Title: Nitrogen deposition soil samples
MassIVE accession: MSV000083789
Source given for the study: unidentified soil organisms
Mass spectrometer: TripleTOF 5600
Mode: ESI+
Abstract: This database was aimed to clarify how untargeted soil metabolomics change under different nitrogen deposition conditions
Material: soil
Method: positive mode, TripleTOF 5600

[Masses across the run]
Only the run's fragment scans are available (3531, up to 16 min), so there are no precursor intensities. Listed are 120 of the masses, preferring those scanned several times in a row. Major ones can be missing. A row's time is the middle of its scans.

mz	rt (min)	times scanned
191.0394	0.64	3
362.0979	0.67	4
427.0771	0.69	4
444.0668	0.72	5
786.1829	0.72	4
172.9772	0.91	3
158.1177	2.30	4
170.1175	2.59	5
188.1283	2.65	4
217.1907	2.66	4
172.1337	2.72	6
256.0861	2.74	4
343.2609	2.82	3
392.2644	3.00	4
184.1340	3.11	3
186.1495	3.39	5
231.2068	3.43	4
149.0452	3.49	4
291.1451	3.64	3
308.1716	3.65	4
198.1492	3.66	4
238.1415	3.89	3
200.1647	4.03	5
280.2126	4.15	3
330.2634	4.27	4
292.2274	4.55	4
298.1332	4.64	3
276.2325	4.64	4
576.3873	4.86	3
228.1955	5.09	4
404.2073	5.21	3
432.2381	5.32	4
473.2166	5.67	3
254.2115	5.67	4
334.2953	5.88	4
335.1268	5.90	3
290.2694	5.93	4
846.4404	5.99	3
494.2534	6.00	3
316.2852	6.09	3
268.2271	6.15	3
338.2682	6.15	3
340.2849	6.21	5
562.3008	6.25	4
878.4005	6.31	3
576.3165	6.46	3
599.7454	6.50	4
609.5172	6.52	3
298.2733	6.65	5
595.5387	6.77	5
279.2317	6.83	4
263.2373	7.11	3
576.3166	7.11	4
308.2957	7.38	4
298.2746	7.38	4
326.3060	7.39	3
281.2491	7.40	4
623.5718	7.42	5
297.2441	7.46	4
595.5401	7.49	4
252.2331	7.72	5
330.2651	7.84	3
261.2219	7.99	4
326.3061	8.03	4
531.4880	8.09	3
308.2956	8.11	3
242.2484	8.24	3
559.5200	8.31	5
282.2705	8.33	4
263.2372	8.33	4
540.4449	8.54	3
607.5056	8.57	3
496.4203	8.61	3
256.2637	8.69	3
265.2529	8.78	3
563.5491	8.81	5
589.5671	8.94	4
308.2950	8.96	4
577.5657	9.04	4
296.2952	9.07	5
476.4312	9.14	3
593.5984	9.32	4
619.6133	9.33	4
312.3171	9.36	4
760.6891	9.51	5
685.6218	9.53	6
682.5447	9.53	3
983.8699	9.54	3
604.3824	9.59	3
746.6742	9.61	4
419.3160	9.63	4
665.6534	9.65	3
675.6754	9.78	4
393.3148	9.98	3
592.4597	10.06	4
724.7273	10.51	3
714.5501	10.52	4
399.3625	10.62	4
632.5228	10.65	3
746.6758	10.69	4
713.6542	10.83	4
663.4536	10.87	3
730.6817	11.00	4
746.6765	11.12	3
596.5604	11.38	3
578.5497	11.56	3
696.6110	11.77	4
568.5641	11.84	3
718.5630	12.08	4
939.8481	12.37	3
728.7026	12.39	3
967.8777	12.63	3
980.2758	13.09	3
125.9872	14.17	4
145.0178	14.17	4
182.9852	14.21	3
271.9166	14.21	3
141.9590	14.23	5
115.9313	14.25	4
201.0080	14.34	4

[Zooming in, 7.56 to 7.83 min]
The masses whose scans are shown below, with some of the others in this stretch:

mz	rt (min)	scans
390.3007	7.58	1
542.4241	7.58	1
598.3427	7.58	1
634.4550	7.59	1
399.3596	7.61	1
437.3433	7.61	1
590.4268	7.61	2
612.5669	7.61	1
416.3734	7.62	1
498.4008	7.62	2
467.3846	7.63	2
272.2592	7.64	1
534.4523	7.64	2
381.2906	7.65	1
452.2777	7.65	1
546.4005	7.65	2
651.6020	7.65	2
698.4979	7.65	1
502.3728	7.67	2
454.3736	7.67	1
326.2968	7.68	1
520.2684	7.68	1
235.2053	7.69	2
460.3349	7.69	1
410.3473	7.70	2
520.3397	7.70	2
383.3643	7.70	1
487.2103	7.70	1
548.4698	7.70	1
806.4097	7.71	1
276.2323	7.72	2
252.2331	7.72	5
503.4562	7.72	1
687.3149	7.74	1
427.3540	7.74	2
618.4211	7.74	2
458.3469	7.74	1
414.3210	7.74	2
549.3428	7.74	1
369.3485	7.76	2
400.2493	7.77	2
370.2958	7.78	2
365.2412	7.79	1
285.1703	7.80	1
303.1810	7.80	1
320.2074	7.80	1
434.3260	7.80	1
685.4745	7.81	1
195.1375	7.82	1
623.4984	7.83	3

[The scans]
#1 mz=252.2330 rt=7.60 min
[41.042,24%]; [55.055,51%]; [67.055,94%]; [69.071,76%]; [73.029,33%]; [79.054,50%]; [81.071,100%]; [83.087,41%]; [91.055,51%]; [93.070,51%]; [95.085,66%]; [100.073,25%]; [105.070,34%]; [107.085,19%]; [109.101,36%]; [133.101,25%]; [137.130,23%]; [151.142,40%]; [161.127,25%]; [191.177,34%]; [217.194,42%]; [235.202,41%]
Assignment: A weak lead: FA 16:2 amide, C16H29NO, [M+H]+. (p = 0.52).
Peak formulas, by exact mass:
- 55.055 = C4H7+ loss of C12H23NO
- 67.055 = C5H7+ loss of C11H23NO
- 69.071 = C5H9+ loss of C11H21NO
- 79.054 = C6H7+ loss of C10H23NO
- 81.071 = C6H9+ loss of C10H21NO
- 83.087 = C6H11+ loss of C10H19NO
- 91.055 = C7H7+
- 93.070 = C7H9+ loss of C9H21NO
- 95.085 = C7H11+ loss of C9H19NO
- 105.070 = C8H9+
- 107.085 = C8H11+ loss of C8H19NO
- 109.101 = C8H13+ loss of C8H17NO
- 133.101 = C10H13+
- 217.194 = C16H25+ loss of H2O + NH3

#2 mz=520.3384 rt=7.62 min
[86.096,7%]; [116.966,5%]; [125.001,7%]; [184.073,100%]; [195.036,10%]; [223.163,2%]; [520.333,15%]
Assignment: Probably LPC 18:2, C26H50NO7P, as [M+H]+. (p = 0.82).
Peak formulas, by exact mass:
- 86.096 = C5H12N+
- 125.001 = C2H6O4P+
- 184.073 = C5H15NO4P+

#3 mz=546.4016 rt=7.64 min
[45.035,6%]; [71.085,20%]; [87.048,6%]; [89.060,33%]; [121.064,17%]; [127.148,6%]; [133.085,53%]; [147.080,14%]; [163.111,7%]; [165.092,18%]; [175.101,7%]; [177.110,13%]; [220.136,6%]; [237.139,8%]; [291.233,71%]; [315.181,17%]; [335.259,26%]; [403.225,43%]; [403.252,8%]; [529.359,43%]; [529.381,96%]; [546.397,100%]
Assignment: Likely formula C29H52O8 ([M+NH4]+, ion C29H56NO8+).

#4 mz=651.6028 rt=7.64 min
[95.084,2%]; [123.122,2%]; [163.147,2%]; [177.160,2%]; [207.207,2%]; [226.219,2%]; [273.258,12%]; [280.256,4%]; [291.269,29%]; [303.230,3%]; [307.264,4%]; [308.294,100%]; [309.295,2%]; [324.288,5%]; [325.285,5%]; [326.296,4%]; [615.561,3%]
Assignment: Tentative composition C40H79N2O4+. (p = 0.86).
Peak formulas, by exact mass:
- 273.258 = C20H33+
- 291.269 = C20H35O+
- 308.294 = C20H38NO+
- 324.288 = C20H38NO2+
- 325.285 = C19H37N2O2+

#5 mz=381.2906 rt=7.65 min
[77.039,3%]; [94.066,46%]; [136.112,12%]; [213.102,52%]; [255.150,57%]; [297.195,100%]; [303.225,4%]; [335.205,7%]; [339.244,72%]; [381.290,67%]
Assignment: [M+H]+ of C25H36N2O; a weak lead is 1,3-bis[2,6-di(propan-2-yl)phenyl]urea, CC(C)c1cccc(C(C)C)c1NC(=O)Nc1c(C(C)C)cccc1C(C)C or something close to it. (p = 0.52). Class: Benzene and substituted derivatives.
Peak formulas, by exact mass:
- 94.066 = C6H8N+
- 136.112 = C9H14N+
- 213.102 = C13H13N2O+ loss of C12H24
- 255.150 = C16H19N2O+ loss of C9H18
- 297.195 = C19H25N2O+ loss of C6H12
- 339.244 = C22H31N2O+ loss of C3H6
- 381.290 = precursor
Structure candidates for C25H36N2O [M+H]+, most likely first:
- 1,3-bis[2,6-di(propan-2-yl)phenyl]urea, CC(C)c1cccc(C(C)C)c1NC(=O)Nc1c(C(C)C)cccc1C(C)C (0.37)
- other (0.63)

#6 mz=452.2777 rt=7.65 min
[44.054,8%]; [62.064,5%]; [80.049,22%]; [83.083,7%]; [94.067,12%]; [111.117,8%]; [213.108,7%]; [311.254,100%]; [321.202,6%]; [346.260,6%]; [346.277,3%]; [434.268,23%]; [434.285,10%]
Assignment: Ion formula C21H43NO7P+; adduct and structure open. This scan alone may not settle the call.

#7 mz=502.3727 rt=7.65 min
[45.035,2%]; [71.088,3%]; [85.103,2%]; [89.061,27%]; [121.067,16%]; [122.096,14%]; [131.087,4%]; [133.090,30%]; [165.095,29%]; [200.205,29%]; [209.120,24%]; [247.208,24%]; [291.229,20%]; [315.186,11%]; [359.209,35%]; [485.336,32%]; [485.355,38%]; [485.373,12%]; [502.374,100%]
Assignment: Ion formula C27H52NO7+; adduct and structure open.

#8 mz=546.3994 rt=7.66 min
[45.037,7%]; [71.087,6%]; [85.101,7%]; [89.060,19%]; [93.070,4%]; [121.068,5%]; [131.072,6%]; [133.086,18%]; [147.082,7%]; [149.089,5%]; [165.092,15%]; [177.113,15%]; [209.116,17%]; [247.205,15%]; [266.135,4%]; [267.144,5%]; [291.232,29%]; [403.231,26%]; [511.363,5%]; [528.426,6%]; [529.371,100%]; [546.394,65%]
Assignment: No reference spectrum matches. No formula scored well. Mass differences fit NH3 to 529.371. By mass alone: 89.060 C4H9O2+, 85.101 C6H13+, 71.087 C5H11+.

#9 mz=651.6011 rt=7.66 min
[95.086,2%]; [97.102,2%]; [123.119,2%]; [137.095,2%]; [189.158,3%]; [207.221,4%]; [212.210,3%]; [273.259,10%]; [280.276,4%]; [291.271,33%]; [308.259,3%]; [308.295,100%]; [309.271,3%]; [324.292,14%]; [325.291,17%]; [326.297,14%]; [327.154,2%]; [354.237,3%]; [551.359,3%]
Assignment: Tentative composition C40H79N2O4+. (p = 0.86).
Peak formulas, by exact mass:
- 273.259 = C20H33+
- 291.271 = C20H35O+
- 308.295 = C20H38NO+
- 324.292 = C20H38NO2+
- 325.291 = C24H37+
- 326.297 = C24H38+•

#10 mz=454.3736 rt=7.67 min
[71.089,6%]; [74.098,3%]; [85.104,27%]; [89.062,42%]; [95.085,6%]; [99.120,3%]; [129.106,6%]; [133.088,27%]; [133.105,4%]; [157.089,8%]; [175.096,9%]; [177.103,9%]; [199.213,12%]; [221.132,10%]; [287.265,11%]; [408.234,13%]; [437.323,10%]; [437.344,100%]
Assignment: Ion formula C23H52NO7+; adduct and structure open. This scan alone may not settle the call.

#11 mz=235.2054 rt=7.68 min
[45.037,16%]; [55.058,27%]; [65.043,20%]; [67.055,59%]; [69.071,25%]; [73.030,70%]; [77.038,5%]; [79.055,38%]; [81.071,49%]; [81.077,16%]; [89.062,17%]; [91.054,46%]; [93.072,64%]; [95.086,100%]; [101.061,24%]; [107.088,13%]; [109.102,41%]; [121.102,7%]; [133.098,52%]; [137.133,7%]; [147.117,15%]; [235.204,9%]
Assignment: Comes out with scan 1, and the two masses fit one molecule, C16H29NO, as [M+H]+ there and [M+H-NH3]+ here. So this ion is probably C16H27O+.
Peak formulas, by exact mass:
- 67.055 = C5H7+ loss of C11H20O
- 69.071 = C5H9+ loss of C11H18O
- 77.038 = C6H5+ loss of C10H22O
- 79.055 = C6H7+ loss of C10H20O
- 81.071 = C6H9+ loss of C10H18O
- 91.054 = C7H7+ loss of C9H20O
- 95.086 = C7H11+ loss of C9H16O
- 109.102 = C8H13+ loss of C8H14O
- 121.102 = C9H13+ loss of C7H14O
- 137.133 = C10H17+ loss of C6H10O
- 147.117 = C11H15+ loss of C5H12O
- 235.204 = precursor

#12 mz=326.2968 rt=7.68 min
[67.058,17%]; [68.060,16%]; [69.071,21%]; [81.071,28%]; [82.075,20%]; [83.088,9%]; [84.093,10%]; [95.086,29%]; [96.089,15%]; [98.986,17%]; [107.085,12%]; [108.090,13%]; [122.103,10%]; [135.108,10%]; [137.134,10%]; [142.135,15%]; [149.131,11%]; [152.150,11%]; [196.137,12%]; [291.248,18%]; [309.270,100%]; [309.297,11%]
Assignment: Tentative composition C20H38NO2+. What was isolated is the M+2 isotope of that ion.

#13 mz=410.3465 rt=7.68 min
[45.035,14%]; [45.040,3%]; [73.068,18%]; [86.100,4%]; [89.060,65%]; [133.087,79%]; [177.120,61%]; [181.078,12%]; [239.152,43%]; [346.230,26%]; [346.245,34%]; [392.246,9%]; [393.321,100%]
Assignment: Likely formula C21H44O6 ([M+NH4]+, ion C21H48NO6+). (p = 0.91). Class: Organooxygen compounds. This scan alone may not settle the call.
Peak formulas, by exact mass:
- 393.321 = C21H45O6+ loss of NH3
Structure candidates for C21H44O6 [M+NH4]+, most likely first:
- 2-[2-[2-[2-(2-undecoxyethoxy)ethoxy]ethoxy]ethoxy]ethanol, CCCCCCCCCCCOCCOCCOCCOCCOCCO (0.37)
- CCCCCCCC(C)CCOCCOCCOCCOCCOCCO (0.03)
- CCC(C)CCCCCCCOCCOCCOCCOCCOCCO (0.03)
- CCCCCCCCC(C)COCCOCCOCCOCCOCCO (0.03)
- other (0.54)

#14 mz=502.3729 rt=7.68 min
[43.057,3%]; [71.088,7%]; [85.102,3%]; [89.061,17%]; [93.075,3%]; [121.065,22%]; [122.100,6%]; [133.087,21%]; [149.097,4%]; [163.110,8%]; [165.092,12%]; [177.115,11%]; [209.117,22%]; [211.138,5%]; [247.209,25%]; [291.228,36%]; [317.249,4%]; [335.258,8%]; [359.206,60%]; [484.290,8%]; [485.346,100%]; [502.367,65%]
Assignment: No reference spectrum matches. No formula scored well. Mass differences fit NH3 to 485.346. By mass alone: 89.061 C4H9O2+.

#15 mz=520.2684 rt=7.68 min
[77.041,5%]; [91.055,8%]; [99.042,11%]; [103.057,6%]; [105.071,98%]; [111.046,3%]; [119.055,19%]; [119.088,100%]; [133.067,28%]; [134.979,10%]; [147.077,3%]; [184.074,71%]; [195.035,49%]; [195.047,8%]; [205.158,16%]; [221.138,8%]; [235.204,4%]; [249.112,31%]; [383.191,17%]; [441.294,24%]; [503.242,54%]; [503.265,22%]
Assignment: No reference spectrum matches. No formula scored well. Mass differences fit NH3 to 503.242. By mass alone: 105.071 C8H9+, 91.055 C7H7+.

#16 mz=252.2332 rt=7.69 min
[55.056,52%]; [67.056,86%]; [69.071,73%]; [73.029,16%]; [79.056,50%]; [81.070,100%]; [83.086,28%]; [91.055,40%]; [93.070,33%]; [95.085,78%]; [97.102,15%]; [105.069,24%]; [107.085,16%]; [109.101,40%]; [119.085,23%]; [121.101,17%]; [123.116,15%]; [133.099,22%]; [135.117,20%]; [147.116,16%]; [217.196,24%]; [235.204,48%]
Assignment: A weak lead: FA 16:2 amide, C16H29NO, [M+H]+. (p = 0.53).
Peak formulas, by exact mass:
- 55.056 = C4H7+ loss of C12H23NO
- 67.056 = C5H7+ loss of C11H23NO
- 79.056 = C6H7+ loss of C10H23NO
- 81.070 = C6H9+ loss of C10H21NO
- 83.086 = C6H11+ loss of C10H19NO
- 91.055 = C7H7+
- 93.070 = C7H9+ loss of C9H21NO
- 95.085 = C7H11+ loss of C9H19NO
- 97.102 = C7H13+ loss of C9H17NO
- 105.069 = C8H9+
- 107.085 = C8H11+ loss of C8H19NO
- 109.101 = C8H13+ loss of C8H17NO
- 119.085 = C9H11+
- 121.101 = C9H13+ loss of C7H17NO
- 123.116 = C9H15+ loss of C7H15NO
- 135.117 = C10H15+ loss of C6H15NO
- 217.196 = C16H25+ loss of H2O + NH3

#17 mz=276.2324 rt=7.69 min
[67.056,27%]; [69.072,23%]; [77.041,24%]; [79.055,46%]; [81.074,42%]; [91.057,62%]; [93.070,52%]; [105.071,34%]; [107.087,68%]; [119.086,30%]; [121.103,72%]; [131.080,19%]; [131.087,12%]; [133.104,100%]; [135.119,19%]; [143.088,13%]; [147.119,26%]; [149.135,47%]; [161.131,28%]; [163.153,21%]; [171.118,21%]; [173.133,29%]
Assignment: Tentative composition C18H30NO+. This scan alone may not settle the call. Some main peaks are unassigned, so the spectrum may be mixed.

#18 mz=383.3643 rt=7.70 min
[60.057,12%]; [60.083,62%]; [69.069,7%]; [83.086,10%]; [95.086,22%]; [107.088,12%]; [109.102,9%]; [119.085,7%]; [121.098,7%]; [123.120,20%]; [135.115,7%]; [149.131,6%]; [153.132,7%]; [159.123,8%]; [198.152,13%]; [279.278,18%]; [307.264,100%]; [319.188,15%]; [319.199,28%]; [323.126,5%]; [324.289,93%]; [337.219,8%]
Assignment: Tentative composition C23H47N2O2+. Some main peaks are unassigned, so the spectrum may be mixed.

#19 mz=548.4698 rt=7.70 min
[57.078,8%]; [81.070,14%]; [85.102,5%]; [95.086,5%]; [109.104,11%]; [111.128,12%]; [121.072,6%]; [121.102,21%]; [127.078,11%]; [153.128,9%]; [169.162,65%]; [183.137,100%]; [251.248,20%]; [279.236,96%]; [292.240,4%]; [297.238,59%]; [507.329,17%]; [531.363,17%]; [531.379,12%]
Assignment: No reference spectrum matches. No formula scored well. By mass alone: 121.102 C9H13+, 81.070 C6H9+.

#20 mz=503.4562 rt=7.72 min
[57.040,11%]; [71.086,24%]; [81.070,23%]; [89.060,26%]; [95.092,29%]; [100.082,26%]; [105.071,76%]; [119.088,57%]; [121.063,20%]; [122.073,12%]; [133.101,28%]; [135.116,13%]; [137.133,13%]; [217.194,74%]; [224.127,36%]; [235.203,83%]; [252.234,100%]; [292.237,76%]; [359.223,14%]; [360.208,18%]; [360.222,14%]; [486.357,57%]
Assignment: Comes out with scan 1, and the two masses fit one molecule, C16H29NO, as [M+H]+ there and [2M+H]+ here. So this ion is probably C32H59N2O2+.

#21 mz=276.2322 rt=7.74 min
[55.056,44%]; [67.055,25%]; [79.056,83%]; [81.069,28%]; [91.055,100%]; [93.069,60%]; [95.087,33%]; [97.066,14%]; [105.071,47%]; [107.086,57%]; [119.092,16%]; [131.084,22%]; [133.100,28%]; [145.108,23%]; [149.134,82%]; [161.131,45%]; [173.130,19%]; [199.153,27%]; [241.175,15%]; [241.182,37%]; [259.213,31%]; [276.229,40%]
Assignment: Tentative composition C18H30NO+.

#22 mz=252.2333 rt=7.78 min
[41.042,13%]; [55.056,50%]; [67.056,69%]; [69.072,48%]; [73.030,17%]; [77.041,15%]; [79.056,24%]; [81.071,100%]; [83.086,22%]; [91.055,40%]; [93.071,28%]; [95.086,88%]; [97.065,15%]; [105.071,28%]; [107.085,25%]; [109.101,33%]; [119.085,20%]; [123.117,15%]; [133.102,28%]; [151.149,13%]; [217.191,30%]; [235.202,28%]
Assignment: A weak lead: FA 16:2 amide, C16H29NO, [M+H]+. (p = 0.53).
Peak formulas, by exact mass:
- 81.071 = C6H9+ loss of C10H21NO
- 83.086 = C6H11+ loss of C10H19NO
- 91.055 = C7H7+
- 93.071 = C7H9+ loss of C9H21NO
- 95.086 = C7H11+ loss of C9H19NO
- 97.065 = C6H9O+ loss of C10H21N
- 105.071 = C8H9+
- 107.085 = C8H11+ loss of C8H19NO
- 109.101 = C8H13+ loss of C8H17NO
- 119.085 = C9H11+
- 123.117 = C9H15+ loss of C7H15NO
- 133.102 = C10H13+
- 151.149 = C11H19+ loss of C5H11NO

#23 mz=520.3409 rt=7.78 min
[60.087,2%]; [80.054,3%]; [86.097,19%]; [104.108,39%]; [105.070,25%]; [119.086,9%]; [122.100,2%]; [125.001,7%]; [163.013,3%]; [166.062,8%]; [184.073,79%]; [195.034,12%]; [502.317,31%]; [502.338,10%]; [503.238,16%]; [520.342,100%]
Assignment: Lipid: LPC 18:2 (C26H50NO7P, [M+H]+). Double-bond position and branching are not determined.
Peak formulas, by exact mass:
- 86.097 = C5H12N+
- 104.108 = C5H14NO+
- 105.070 = C8H9+
- 119.086 = C9H11+
- 125.001 = C2H6O4P+
- 184.073 = C5H15NO4P+
- 520.342 = precursor

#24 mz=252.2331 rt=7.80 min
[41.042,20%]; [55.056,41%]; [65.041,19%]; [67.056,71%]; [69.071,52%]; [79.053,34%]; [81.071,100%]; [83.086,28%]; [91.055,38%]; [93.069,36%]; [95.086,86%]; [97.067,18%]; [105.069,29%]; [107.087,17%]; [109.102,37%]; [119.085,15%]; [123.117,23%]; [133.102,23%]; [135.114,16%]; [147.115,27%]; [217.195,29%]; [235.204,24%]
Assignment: A weak lead: FA 16:2 amide, C16H29NO, [M+H]+. (p = 0.53).
Peak formulas, by exact mass:
- 67.056 = C5H7+ loss of C11H23NO
- 69.071 = C5H9+ loss of C11H21NO
- 79.053 = C6H7+ loss of C10H23NO
- 81.071 = C6H9+ loss of C10H21NO
- 83.086 = C6H11+ loss of C10H19NO
- 91.055 = C7H7+
- 93.069 = C7H9+ loss of C9H21NO
- 95.086 = C7H11+ loss of C9H19NO
- 105.069 = C8H9+
- 107.087 = C8H11+ loss of C8H19NO
- 109.102 = C8H13+ loss of C8H17NO
- 119.085 = C9H11+
- 123.117 = C9H15+ loss of C7H15NO
- 133.102 = C10H13+
- 217.195 = C16H25+ loss of H2O + NH3

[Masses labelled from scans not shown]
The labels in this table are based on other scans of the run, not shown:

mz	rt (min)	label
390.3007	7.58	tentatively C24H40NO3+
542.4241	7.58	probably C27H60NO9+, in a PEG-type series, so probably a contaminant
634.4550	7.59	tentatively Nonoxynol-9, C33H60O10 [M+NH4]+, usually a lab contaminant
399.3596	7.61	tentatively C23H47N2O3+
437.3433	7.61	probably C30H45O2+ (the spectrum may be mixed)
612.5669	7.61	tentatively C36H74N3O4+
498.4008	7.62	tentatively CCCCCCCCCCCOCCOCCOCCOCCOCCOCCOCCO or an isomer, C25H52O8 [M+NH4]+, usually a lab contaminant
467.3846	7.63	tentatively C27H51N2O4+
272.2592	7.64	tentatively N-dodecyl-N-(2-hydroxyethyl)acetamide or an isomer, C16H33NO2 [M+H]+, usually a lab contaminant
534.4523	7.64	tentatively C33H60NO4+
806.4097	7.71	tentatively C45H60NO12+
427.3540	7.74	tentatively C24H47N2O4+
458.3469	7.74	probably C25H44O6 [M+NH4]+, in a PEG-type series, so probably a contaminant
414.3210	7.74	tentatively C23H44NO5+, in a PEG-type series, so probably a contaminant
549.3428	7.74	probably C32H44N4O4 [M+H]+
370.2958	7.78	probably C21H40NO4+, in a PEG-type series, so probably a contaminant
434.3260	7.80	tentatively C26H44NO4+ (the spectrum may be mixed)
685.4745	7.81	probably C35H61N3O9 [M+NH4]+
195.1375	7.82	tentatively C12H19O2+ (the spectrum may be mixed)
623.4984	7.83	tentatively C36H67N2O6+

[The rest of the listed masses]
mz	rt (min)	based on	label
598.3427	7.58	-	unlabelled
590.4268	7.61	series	likely a PEG-type polymer or detergent, one of a series with steps of C2H4O
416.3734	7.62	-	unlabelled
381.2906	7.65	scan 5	tentatively 1,3-bis[2,6-di(propan-2-yl)phenyl]urea or an isomer, C25H36N2O [M+H]+, usually a lab contaminant
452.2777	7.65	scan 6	probably C21H43NO7P+
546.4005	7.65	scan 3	probably C29H52O8 [M+NH4]+, in a PEG-type series, so probably a contaminant
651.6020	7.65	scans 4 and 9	tentatively C40H79N2O4+
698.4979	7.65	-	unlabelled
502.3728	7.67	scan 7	probably C27H52NO7+, in a PEG-type series, so probably a contaminant
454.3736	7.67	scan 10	probably C23H52NO7+, in a PEG-type series, so probably a contaminant
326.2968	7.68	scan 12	perhaps an isotope peak of C20H38NO2+
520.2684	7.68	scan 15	unlabelled
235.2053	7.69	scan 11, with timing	probably [M+H-NH3]+ of the molecule that gives 252.2331 (tentatively FA 16:2 amide)
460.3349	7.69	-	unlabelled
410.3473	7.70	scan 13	probably C21H44O6 [M+NH4]+, in a PEG-type series, so probably a contaminant
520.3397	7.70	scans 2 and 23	likely LPC 18:2, C26H50NO7P [M+H]+
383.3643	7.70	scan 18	tentatively C23H47N2O2+ (the spectrum may be mixed)
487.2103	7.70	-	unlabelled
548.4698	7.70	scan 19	unlabelled
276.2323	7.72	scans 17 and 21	tentatively C18H30NO+ (the spectrum may be mixed)
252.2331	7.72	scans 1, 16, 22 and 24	tentatively FA 16:2 amide, C16H29NO [M+H]+
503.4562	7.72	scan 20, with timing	probably [2M+H]+ of the molecule that gives 252.2331 (tentatively FA 16:2 amide)
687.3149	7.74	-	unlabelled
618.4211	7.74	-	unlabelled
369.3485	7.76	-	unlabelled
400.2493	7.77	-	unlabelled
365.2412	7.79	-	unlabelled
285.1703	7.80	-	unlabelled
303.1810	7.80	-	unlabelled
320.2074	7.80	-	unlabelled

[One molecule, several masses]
- At 7.72 min, 3 masses probably come from one molecule, tentatively FA 16:2 amide (C16H29NO): 252.2331 [M+H]+, 503.4562 [2M+H]+ and 235.2053 [M+H-NH3]+.